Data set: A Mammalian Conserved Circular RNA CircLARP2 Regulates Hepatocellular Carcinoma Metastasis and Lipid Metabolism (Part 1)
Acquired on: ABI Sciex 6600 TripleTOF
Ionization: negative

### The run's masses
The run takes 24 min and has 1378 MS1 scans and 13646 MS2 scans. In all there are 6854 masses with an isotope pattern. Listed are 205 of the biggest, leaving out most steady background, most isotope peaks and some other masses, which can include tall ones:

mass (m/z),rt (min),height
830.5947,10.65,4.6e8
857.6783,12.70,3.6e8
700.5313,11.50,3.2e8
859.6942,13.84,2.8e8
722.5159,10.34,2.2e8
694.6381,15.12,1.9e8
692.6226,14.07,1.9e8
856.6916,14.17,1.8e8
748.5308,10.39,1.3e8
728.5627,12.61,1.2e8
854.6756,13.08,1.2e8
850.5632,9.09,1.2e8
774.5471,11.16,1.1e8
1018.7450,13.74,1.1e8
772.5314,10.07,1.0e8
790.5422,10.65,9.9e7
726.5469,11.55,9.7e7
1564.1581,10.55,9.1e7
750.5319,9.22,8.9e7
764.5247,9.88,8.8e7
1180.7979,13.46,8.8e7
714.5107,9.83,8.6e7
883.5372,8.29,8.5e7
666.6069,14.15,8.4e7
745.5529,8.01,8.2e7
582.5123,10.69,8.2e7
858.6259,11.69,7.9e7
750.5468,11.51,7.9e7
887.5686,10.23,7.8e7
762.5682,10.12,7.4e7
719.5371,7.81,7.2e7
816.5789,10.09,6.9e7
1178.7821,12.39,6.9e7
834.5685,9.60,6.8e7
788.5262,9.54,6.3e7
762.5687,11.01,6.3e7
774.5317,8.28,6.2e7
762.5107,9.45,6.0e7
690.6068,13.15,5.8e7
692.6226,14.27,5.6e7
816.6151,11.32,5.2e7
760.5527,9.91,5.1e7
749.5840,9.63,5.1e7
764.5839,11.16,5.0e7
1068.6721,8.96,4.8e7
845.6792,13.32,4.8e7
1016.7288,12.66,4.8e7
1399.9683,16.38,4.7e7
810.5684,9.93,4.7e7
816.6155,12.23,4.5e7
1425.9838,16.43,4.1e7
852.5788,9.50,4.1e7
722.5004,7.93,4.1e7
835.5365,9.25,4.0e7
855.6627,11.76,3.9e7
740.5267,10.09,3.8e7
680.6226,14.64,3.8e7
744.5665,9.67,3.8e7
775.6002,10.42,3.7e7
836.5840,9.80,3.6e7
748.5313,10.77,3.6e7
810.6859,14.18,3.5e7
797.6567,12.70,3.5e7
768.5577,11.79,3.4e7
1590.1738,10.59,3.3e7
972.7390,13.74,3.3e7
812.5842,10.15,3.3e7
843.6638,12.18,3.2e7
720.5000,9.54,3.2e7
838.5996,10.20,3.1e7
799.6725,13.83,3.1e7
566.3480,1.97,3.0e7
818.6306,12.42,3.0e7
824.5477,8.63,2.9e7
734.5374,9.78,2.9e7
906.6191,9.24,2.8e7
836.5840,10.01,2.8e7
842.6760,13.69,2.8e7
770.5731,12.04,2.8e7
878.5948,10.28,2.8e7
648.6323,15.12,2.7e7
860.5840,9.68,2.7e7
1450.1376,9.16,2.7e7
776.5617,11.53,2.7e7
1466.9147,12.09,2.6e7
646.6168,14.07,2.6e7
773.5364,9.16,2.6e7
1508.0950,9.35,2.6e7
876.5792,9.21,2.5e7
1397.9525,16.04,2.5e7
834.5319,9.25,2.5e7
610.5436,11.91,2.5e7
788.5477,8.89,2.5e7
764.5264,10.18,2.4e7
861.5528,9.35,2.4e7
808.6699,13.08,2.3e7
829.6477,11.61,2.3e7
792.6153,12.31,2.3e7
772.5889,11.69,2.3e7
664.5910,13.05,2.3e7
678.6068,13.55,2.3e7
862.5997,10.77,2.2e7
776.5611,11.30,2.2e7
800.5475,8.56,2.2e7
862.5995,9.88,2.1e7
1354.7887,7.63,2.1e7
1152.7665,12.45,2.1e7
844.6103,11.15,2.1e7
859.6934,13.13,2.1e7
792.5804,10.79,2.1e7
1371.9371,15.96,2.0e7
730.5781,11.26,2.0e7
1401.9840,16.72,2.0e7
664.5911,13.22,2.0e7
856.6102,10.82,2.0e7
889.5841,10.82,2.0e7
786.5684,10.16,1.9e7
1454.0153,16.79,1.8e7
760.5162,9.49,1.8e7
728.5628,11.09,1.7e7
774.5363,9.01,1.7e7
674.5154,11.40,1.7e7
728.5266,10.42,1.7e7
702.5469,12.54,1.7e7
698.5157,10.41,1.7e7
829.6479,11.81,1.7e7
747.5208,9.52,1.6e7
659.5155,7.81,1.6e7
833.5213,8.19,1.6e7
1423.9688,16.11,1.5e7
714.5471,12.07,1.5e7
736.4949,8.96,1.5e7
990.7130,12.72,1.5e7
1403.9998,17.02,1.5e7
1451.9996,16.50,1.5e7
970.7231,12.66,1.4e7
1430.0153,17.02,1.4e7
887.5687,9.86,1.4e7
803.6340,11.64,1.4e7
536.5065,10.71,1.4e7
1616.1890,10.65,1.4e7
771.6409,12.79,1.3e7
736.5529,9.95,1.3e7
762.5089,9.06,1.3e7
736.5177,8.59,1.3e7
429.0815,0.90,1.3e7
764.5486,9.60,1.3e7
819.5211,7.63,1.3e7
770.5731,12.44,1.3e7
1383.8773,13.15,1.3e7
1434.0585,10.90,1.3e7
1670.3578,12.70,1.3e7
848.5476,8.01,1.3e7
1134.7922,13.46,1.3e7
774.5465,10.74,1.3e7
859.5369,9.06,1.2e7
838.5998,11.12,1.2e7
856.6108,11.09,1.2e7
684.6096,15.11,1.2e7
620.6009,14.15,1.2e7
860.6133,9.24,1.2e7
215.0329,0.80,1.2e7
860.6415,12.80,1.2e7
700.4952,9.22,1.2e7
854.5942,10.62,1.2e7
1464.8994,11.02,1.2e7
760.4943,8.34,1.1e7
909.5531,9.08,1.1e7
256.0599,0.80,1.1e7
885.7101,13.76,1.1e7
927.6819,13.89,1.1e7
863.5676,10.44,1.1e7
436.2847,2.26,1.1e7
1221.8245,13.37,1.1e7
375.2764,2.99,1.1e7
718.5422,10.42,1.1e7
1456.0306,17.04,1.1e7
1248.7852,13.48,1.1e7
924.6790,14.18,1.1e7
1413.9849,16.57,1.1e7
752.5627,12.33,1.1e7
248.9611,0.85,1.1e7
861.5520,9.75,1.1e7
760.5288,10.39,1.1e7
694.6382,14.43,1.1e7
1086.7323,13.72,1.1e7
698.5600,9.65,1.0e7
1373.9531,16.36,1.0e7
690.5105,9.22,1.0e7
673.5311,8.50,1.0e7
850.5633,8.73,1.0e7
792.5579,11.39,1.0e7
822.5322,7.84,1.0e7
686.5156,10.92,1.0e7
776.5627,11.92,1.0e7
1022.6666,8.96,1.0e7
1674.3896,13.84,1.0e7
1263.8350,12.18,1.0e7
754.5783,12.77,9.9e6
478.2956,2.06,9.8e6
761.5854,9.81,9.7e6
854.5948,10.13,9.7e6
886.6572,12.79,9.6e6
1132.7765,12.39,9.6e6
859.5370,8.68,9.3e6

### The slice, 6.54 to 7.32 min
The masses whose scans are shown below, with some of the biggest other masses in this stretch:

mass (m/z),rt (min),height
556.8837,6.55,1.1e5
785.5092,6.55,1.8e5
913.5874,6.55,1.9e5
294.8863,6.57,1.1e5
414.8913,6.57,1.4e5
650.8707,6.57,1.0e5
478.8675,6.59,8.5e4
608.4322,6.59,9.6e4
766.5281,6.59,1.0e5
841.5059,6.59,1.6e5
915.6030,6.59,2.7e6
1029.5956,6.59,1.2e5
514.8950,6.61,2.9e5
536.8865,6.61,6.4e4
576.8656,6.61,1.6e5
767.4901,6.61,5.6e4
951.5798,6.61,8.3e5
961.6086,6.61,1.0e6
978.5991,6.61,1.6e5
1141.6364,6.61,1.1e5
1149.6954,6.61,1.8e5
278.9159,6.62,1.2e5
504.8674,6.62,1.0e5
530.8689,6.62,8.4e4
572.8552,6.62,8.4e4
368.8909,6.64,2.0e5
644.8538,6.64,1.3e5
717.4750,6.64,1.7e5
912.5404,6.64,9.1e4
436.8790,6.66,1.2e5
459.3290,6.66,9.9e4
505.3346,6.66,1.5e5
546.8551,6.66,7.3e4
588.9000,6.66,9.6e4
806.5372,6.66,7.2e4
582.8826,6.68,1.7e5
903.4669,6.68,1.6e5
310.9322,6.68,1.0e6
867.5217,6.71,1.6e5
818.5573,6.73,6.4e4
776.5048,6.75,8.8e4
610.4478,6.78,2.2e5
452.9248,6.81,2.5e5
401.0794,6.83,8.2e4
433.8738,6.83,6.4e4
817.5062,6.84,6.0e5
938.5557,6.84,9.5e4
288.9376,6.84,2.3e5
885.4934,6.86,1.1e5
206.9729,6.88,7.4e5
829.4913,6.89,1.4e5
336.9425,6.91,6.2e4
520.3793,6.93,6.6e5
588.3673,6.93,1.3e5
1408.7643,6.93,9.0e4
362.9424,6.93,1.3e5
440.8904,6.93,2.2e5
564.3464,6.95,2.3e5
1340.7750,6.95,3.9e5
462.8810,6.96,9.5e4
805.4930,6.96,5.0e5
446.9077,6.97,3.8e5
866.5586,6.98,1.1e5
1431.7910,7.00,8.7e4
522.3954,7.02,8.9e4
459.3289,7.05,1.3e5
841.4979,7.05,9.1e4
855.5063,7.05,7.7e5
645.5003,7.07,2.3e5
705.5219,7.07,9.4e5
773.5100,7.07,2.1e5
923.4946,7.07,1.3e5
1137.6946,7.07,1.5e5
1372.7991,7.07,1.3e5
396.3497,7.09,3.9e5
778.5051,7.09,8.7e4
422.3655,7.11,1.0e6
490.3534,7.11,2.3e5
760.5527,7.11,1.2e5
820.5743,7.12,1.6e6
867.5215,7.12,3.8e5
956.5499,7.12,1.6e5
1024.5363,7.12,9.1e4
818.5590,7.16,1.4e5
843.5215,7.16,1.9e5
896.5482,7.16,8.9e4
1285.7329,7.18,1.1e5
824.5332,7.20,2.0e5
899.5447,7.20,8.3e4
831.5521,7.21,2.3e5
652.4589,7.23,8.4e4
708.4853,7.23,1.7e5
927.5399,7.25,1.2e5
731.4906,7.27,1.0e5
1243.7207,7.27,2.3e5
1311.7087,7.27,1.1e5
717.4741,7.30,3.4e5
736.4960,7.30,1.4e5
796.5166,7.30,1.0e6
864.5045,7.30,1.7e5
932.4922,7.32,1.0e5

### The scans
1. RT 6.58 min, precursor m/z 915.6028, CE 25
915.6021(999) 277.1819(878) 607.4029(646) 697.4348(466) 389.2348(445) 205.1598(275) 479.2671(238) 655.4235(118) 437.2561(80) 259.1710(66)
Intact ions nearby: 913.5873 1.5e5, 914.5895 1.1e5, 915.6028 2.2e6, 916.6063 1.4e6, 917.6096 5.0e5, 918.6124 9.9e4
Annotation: Tentatively CC(C)(C)c1cc(CCC(=O)OCC(CO)(COC(=O)CCc2cc(C(C)(C)C)c(O)c(C(C)(C)C)c2)COC(=O)CCc2cc(C(C)(C)C)c(O)c(C(C)(C)C)c2)cc(C(C)(C)C)c1O (C56H84O10, [M-H]-). Confidence 0.62. Likely class: Benzene and substituted derivatives.
Assigned peaks: 915.6021 = precursor | 697.4348 = C41H61O9- | 655.4235 = C39H59O8- | 607.4029 = C38H55O6- | 479.2671 = C26H39O8- | 437.2561 = C24H37O7- | 389.2348 = C23H33O5- | 277.1819 = C17H25O3- | 259.1710 = C17H23O2- | 205.1598 = C14H21O-
Possible structures for C56H84O10 [M-H]- (probability): CC(C)(C)c1cc(CCC(=O)OCC(CO)(COC(=O)CCc2cc(C(C)(C)C)c(O)c(C(C)(C)C)c2)COC(=O)CCc2cc(C(C)(C)C)c(O)c(C(C)(C)C)c2)cc(C(C)(C)C)c1O 62% | none of these 38%

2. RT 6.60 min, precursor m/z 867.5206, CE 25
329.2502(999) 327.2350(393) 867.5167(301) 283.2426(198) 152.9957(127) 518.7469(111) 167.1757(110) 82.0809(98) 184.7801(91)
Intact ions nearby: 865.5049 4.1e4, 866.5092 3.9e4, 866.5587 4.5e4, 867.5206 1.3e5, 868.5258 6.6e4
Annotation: Level 3: PG 22:5_22:6 | C50H77O10P | [M-H]-. Double-bond positions are not determined.
Assigned peaks: 867.5167 = precursor | 329.2502 = C22H33O2- | 152.9957 = C3H6O5P-

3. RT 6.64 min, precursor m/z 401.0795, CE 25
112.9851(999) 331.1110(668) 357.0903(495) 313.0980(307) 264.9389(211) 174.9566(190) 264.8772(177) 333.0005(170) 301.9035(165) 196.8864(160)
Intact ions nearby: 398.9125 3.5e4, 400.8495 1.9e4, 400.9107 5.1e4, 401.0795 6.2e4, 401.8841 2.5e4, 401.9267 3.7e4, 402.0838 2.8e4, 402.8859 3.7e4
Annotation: Precursor loses CO2 to 357.0903. The spectrum may be mixed.

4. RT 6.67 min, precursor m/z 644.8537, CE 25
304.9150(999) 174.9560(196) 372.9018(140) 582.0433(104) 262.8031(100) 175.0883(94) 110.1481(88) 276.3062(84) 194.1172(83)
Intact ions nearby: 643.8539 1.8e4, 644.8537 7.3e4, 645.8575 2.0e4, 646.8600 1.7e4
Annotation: Reads as inorganic or metal-containing ion. A better scan would help confirm this. Confidence 0.78.

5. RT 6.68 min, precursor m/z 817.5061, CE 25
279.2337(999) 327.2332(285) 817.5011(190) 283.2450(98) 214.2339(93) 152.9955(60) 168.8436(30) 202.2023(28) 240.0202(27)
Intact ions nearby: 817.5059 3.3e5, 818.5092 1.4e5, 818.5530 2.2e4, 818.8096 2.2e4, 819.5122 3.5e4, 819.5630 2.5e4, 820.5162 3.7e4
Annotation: phosphatidylglycerol (or its isomer BMP); PG 18:2_22:6; C46H75O10P; [M-H]-.
Assigned peaks: 817.5011 = precursor | 327.2332 = C22H31O2- | 279.2337 = C18H31O2- | 152.9955 = C3H6O5P-

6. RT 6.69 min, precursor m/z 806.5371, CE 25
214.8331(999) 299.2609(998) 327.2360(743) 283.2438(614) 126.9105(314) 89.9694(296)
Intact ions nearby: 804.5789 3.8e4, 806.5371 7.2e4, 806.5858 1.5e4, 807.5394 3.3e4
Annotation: Best ion formula, uncertain: C45H77NO9P-.

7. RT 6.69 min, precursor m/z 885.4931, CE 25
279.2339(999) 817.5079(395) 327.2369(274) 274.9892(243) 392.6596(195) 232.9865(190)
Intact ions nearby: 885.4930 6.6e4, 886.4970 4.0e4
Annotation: Elutes with scan 5, and together they fit one molecule, C46H75O10P, as [M-H]- there and [M-H+HCOONa]- here. So this ion is probably C47H75NaO12P-.
Assigned peaks: 279.2339 = C18H31O2-

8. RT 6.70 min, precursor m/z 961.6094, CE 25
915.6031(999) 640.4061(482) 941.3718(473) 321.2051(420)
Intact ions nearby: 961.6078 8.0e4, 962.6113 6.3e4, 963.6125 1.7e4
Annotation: Elutes with scan 1, and the two masses fit one molecule, C56H84O10, as [M-H]- there and [M+HCOO]- here. That would make the ion C57H85O12-.

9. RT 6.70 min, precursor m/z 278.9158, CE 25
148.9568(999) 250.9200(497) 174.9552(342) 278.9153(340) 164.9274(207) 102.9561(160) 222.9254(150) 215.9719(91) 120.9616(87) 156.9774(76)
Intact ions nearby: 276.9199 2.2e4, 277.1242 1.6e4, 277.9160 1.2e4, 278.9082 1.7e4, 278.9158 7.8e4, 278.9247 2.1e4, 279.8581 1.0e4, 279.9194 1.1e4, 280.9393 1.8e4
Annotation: Reads as inorganic or metal-containing ion. Confidence 0.80.

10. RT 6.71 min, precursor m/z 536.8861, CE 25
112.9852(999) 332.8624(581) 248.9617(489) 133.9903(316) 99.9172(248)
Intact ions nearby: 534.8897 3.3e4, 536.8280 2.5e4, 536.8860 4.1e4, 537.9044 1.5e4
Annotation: Reads as inorganic or metal-containing ion. Confidence 0.65.

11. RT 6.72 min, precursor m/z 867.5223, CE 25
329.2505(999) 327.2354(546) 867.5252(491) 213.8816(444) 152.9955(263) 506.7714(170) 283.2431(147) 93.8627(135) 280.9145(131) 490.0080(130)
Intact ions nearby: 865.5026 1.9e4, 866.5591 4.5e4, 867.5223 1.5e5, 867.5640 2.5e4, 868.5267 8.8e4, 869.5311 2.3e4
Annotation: phosphatidylglycerol (or its isomer BMP); PG 22:5_22:6; C50H77O10P; [M-H]-.
Assigned peaks: 867.5252 = precursor | 329.2505 = C22H33O2- | 283.2431 = C21H31- | 152.9955 = C3H6O5P-

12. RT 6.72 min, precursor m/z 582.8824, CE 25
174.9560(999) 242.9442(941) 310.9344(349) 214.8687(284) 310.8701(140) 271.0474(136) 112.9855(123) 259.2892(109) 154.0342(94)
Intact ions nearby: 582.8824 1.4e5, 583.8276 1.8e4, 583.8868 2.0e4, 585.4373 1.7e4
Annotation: Reads as inorganic or metal-containing ion. Confidence 0.80.

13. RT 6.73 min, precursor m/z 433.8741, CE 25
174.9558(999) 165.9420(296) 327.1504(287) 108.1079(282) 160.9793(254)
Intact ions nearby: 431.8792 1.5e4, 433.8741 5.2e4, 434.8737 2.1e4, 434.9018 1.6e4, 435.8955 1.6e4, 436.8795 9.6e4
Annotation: Reads as inorganic or metal-containing ion. Confidence 0.65.

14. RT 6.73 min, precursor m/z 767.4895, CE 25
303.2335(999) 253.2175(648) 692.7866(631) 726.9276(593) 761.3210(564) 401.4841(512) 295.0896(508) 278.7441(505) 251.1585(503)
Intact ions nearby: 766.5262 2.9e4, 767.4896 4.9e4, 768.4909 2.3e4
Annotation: Best ion formula, uncertain: C42H72O10P-. Some main peaks are unassigned, so the spectrum may be mixed.

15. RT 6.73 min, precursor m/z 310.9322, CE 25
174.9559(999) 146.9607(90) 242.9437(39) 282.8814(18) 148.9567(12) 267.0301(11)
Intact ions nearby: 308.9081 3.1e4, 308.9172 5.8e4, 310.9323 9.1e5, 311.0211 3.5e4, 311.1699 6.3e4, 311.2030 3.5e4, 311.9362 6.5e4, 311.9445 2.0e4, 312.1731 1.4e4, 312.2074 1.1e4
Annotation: Reads as inorganic or metal-containing ion. Confidence 0.80.

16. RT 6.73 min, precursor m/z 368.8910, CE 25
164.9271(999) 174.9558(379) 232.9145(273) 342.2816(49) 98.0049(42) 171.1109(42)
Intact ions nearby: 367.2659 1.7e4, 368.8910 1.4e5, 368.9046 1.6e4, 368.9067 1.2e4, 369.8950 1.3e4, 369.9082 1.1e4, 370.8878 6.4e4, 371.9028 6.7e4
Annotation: Reads as inorganic or metal-containing ion. Confidence 0.80.

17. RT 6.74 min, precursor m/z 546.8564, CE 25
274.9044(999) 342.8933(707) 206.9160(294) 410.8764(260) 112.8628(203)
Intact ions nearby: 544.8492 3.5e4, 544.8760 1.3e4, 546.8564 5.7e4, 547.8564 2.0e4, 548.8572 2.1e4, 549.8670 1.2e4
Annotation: Reads as inorganic or metal-containing ion. Confidence 0.80.

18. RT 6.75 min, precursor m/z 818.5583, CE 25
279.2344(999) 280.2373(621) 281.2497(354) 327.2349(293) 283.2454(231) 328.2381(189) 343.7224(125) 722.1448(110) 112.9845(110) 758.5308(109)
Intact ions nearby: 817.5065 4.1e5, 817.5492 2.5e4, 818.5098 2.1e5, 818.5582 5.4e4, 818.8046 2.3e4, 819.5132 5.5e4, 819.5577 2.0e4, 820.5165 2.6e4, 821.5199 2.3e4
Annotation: Best ion formula, uncertain: C43H81NO11P-. A better scan would help confirm this. The spectrum may be mixed.

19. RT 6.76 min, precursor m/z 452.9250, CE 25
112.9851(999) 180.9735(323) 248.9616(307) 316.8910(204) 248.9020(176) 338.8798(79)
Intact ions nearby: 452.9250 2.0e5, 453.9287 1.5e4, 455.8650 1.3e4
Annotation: Reads as inorganic or metal-containing ion. Confidence 0.80.

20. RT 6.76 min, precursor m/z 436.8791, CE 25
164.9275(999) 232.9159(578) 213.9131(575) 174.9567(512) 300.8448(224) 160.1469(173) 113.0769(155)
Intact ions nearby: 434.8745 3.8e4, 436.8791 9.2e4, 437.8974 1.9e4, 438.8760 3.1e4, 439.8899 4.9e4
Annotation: Reads as inorganic or metal-containing ion. Confidence 0.80.

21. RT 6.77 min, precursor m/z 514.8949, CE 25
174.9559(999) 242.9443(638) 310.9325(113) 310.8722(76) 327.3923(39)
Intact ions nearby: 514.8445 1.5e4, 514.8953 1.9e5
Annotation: Reads as inorganic or metal-containing ion. Confidence 0.80.

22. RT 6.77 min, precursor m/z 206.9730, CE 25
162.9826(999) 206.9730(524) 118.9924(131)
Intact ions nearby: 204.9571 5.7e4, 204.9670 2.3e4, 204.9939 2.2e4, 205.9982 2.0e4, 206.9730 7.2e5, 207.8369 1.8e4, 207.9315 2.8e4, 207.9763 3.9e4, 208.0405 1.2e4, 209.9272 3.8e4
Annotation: Reads as inorganic or metal-containing ion. A better scan would help confirm this. Confidence 0.78.

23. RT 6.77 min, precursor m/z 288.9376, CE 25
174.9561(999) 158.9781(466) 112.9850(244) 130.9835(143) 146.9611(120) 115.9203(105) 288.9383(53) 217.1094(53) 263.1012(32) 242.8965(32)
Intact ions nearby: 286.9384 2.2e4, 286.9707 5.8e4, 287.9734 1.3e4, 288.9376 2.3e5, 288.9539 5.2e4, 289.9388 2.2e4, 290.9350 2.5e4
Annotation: Reads as inorganic or metal-containing ion. Confidence 0.80.

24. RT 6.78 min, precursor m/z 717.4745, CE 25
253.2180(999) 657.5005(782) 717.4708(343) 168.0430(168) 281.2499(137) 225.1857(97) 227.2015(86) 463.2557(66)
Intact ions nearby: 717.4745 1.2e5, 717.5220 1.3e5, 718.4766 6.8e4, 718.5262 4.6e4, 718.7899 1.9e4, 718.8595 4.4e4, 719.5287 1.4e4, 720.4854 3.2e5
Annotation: Best ion formula, uncertain: C38H70O10P-. Confidence 0.58. The spectrum may be mixed.
Assigned peaks: 717.4708 = precursor | 281.2499 = C18H33O2- | 253.2180 = C16H29O2- | 227.2015 = C14H27O2- | 225.1857 = C14H25O2- | 168.0430 = C8H8O4-•

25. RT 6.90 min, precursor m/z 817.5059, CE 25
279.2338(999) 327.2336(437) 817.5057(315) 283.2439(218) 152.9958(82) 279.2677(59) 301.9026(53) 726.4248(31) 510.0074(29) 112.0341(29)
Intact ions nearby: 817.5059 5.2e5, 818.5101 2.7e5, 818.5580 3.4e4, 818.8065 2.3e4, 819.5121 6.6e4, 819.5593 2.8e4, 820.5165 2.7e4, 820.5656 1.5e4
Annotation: [M-H]- of PG 18:2_22:6, C46H75O10P (rule-based lipid annotation).
Assigned peaks: 817.5057 = precursor | 327.2336 = C22H31O2- | 283.2439 = C21H31- | 279.2338 = C18H31O2- | 152.9958 = C3H6O5P-

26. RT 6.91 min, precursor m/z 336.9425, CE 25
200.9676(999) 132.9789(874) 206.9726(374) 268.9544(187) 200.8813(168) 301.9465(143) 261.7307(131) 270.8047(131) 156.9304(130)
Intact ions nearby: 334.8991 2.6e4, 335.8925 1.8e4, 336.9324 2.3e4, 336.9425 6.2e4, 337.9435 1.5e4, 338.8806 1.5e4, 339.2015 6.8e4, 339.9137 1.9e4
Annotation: Reads as inorganic or metal-containing ion. Confidence 0.80.

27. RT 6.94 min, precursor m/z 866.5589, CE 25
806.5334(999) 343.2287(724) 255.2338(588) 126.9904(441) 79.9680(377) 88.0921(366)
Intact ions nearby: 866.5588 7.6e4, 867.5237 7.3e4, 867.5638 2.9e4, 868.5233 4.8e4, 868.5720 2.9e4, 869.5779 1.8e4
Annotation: Ion formula C47H81NO11P-; adduct and structure open.

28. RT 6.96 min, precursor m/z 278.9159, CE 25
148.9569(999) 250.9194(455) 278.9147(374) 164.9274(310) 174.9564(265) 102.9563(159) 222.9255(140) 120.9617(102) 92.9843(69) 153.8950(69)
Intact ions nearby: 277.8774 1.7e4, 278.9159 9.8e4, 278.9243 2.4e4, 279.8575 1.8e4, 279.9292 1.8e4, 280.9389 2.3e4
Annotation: Reads as inorganic or metal-containing ion. Confidence 0.80.

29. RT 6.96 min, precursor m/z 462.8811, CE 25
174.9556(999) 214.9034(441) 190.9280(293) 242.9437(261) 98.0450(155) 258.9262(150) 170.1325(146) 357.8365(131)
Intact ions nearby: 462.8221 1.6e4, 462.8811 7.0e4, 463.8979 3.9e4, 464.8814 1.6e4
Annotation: Reads as inorganic or metal-containing ion. Confidence 0.80.

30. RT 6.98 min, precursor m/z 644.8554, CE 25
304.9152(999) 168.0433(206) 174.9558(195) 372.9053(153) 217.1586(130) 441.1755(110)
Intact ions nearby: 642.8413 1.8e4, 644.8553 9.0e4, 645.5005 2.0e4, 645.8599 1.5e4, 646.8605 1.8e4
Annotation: Reads as inorganic or metal-containing ion. Confidence 0.80.

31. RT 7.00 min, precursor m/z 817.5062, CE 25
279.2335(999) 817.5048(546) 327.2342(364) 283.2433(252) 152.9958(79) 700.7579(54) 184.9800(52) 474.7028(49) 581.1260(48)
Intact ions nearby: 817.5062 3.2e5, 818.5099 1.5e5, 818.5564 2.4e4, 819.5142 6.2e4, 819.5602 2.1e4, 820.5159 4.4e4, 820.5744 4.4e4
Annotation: phosphatidylglycerol (or its isomer BMP); PG 18:2_22:6; C46H75O10P; [M-H]-.
Assigned peaks: 817.5048 = precursor | 327.2342 = C22H31O2- | 283.2433 = C21H31- | 279.2335 = C18H31O2- | 152.9958 = C3H6O5P-

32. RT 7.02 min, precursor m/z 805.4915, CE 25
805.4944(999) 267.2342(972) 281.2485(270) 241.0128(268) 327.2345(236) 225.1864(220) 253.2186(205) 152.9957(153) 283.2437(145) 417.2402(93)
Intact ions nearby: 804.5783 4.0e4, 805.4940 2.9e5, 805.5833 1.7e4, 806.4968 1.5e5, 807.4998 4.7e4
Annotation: PI 32:2, C41H75O13P, [M-H]-; phosphatidylinositol by its class-specific fragments.
Assigned peaks: 805.4944 = precursor | 327.2345 = C22H31O2- | 283.2437 = C21H31- | 281.2485 = C18H33O2- | 267.2342 = C17H31O2- | 253.2186 = C16H29O2- | 241.0128 = C6H10O8P- | 225.1864 = C14H25O2- | 152.9957 = C3H6O5P-

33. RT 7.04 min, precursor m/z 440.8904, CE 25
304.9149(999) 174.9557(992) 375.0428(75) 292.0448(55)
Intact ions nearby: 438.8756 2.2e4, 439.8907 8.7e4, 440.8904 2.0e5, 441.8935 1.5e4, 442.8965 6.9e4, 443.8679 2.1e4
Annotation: Reads as inorganic or metal-containing ion. Confidence 0.65.

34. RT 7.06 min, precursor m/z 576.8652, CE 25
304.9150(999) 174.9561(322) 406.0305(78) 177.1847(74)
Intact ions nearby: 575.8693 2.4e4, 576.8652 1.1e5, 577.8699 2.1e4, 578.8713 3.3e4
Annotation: Reads as inorganic or metal-containing ion. Confidence 0.65.

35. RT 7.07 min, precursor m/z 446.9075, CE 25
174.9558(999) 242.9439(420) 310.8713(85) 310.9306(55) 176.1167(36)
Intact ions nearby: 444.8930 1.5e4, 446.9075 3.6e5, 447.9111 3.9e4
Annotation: Reads as inorganic or metal-containing ion. Confidence 0.80.

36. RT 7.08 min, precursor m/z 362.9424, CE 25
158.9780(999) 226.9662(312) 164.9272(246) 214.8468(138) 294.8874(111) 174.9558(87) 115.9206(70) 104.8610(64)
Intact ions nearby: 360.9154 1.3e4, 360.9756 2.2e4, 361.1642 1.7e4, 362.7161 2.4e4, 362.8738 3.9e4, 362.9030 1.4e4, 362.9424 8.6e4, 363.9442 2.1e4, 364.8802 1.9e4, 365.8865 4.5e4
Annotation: Reads as inorganic or metal-containing ion. Confidence 0.80.

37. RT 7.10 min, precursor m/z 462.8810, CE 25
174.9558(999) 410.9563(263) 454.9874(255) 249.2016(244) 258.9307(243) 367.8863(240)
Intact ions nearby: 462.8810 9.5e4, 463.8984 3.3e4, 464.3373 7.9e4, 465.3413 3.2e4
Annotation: Reads as inorganic or metal-containing ion. Confidence 0.65.

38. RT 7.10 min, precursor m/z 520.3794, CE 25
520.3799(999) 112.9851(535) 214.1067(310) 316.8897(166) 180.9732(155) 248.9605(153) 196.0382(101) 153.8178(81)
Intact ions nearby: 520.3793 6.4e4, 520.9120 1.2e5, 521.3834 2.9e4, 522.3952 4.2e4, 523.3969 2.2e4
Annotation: Ion formula C27H55NO6P-; adduct and structure open. A better scan would help confirm this.

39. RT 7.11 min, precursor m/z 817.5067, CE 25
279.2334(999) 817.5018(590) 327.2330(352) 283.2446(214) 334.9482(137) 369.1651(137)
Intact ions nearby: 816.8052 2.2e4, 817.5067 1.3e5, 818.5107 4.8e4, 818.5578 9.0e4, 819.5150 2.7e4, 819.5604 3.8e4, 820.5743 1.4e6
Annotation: Ion formula C46H74O10P-; adduct and structure open. Confidence 1.00. Likely class: Glycerophospholipids.
Assigned peaks: 817.5018 = precursor | 369.1651 = C29H21- | 283.2446 = C21H31- | 279.2334 = C18H31O2-

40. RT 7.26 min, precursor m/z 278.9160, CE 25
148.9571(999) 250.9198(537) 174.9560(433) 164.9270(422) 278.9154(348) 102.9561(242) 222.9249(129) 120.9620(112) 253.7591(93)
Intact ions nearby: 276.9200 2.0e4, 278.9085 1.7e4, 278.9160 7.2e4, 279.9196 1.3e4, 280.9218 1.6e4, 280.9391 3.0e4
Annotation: Reads as inorganic or metal-containing ion. Confidence 0.80.

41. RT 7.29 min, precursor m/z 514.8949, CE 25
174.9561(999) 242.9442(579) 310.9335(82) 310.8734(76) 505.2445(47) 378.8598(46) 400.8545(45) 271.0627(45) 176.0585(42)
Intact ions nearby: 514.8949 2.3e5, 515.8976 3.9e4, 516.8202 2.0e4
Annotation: Reads as inorganic or metal-containing ion. Confidence 0.80.

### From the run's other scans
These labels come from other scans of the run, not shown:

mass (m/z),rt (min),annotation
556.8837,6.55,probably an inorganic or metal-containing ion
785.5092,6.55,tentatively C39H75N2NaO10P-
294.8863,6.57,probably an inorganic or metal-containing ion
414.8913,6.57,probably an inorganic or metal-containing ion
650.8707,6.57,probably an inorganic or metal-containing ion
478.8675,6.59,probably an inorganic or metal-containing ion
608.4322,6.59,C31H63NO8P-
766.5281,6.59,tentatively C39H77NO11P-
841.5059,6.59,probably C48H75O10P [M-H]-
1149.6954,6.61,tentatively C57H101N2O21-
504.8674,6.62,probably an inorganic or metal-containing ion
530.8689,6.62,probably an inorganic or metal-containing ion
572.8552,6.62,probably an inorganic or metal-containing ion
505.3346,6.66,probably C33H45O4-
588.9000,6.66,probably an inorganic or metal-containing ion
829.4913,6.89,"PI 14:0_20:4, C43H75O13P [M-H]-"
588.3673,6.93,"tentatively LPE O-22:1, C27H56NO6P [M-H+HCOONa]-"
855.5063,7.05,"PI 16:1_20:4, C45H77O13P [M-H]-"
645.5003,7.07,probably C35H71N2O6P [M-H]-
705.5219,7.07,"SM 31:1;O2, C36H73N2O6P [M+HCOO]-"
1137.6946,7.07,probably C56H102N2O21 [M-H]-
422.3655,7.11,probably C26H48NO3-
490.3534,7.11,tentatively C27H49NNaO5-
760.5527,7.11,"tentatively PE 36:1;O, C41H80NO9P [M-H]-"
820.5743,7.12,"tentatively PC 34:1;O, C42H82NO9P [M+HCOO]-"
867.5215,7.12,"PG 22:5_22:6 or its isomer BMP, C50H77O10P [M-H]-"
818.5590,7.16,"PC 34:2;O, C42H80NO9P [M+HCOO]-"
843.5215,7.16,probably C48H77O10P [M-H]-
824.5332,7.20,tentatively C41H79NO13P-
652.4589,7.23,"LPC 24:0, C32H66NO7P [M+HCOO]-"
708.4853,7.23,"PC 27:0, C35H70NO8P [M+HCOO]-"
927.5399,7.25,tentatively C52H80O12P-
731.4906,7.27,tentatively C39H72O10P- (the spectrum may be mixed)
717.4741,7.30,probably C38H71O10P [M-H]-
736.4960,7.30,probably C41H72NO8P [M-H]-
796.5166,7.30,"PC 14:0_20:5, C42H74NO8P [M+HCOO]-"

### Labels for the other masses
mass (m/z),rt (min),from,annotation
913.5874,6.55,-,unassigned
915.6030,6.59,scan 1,"tentatively CC(C)(C)c1cc(CCC(=O)OCC(CO)(COC(=O)CCc2cc(C(C)(C)C)c(O)c(C(C)(C)C)c2)COC(=O)CCc2cc(C(C)(C)C)c(O)c(C(C)(C)C)c2)cc(C(C)(C)C)c1O, C56H84O10 [M-H]-, usually a lab contaminant"
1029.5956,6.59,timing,"probably [M+CF3COO]- of the molecule that gives 915.6030 (C56H84O10), usually a lab contaminant"
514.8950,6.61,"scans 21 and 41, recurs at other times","probably an inorganic or metal-containing ion (perhaps background, or a peak's tail)"
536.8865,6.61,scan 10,probably an inorganic or metal-containing ion
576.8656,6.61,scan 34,probably an inorganic or metal-containing ion
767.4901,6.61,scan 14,tentatively C42H72O10P- (the spectrum may be mixed)
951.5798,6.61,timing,"probably [M+Cl]- of the molecule that gives 915.6030 (C56H84O10), usually a lab contaminant"
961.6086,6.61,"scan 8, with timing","probably [M+HCOO]- of the molecule that gives 915.6030 (C56H84O10), usually a lab contaminant"
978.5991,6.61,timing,"probably [M+NO3]- of the molecule that gives 915.6030 (C56H84O10), usually a lab contaminant"
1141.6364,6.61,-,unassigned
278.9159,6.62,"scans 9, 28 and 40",probably an inorganic or metal-containing ion
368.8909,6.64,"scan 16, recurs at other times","probably an inorganic or metal-containing ion (perhaps background, or a peak's tail)"
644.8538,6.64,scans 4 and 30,probably an inorganic or metal-containing ion
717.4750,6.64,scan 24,tentatively C38H70O10P- (the spectrum may be mixed)
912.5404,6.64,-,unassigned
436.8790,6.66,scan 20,probably an inorganic or metal-containing ion
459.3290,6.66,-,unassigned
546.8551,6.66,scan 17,probably an inorganic or metal-containing ion
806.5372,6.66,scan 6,tentatively C45H77NO9P-
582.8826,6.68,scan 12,probably an inorganic or metal-containing ion
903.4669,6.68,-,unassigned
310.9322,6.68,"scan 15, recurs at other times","probably an inorganic or metal-containing ion (perhaps background, or a peak's tail)"
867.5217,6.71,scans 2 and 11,"PG 22:5_22:6 or its isomer BMP, C50H77O10P [M-H]-"
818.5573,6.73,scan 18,tentatively C43H81NO11P- (the spectrum may be mixed)
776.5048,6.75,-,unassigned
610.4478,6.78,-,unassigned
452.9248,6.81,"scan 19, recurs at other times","probably an inorganic or metal-containing ion (perhaps background, or a peak's tail)"
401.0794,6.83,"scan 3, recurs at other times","unassigned (perhaps background, or a peak's tail)"
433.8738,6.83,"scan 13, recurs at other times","probably an inorganic or metal-containing ion (perhaps background, or a peak's tail)"
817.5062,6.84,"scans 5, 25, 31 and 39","PG 18:2_22:6 or its isomer BMP, C46H75O10P [M-H]-"
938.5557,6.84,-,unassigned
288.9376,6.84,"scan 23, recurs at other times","probably an inorganic or metal-containing ion (perhaps background, or a peak's tail)"
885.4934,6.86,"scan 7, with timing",probably [M-H+HCOONa]- of the molecule that gives 817.5062 (PG 18:2_22:6 or its isomer BMP)
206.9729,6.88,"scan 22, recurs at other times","probably an inorganic or metal-containing ion (perhaps background, or a peak's tail)"
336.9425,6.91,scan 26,probably an inorganic or metal-containing ion
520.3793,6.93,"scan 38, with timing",probably [M-H]- of the molecule that gives 588.3673 (tentatively LPE O-22:1)
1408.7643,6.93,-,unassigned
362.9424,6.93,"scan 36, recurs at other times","probably an inorganic or metal-containing ion (perhaps background, or a peak's tail)"
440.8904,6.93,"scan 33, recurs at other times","probably an inorganic or metal-containing ion (perhaps background, or a peak's tail)"
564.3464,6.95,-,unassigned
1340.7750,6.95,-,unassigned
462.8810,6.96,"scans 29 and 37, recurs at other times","probably an inorganic or metal-containing ion (perhaps background, or a peak's tail)"
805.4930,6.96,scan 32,"PI 32:2, C41H75O13P [M-H]-"
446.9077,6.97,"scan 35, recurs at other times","probably an inorganic or metal-containing ion (perhaps background, or a peak's tail)"
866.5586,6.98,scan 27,probably C47H81NO11P-
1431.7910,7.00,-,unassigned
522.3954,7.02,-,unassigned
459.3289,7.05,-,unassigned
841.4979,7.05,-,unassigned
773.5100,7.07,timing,probably [M+HCOO+HCOONa]- of the molecule that gives 705.5219 (SM 31:1;O2)
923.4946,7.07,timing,probably [M-H+HCOONa]- of the molecule that gives 855.5063 (PI 16:1_20:4)
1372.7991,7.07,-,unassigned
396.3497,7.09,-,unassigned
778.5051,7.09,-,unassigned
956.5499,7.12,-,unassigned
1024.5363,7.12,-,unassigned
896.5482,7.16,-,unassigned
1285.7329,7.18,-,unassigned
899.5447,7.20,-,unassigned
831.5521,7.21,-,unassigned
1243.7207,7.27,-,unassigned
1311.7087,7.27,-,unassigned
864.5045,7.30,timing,probably [M+HCOO+HCOONa]- of the molecule that gives 796.5166 (PC 14:0_20:5)
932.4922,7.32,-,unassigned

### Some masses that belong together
- At 6.59 min, 5 masses probably come from one molecule, tentatively CC(C)(C)c1cc(CCC(=O)OCC(CO)(COC(=O)CCc2cc(C(C)(C)C)c(O)c(C(C)(C)C)c2)COC(=O)CCc2cc(C(C)(C)C)c(O)c(C(C)(C)C)c2)cc(C(C)(C)C)c1O (C56H84O10), usually a lab contaminant: 915.6030 [M-H]-, 961.6086 [M+HCOO]-, 951.5798 [M+Cl]-, 978.5991 [M+NO3]- and 1029.5956 [M+CF3COO]-.
- At 6.84 min, 2 masses probably come from one molecule, PG 18:2_22:6 or its isomer BMP (C46H75O10P): 817.5062 [M-H]- and 885.4934 [M-H+HCOONa]-.
- At 6.93 min, 2 masses probably come from one molecule, tentatively LPE O-22:1 (C27H56NO6P): 588.3673 [M-H+HCOONa]- and 520.3793 [M-H]-.
- At 7.05 min, 2 masses probably come from one molecule, PI 16:1_20:4 (C45H77O13P): 855.5063 [M-H]- and 923.4946 [M-H+HCOONa]-.
- At 7.07 min, 2 masses probably come from one molecule, SM 31:1;O2 (C36H73N2O6P): 705.5219 [M+HCOO]- and 773.5100 [M+HCOO+HCOONa]-.
- At 7.30 min, 2 masses probably come from one molecule, PC 14:0_20:5 (C42H74NO8P): 796.5166 [M+HCOO]- and 864.5045 [M+HCOO+HCOONa]-.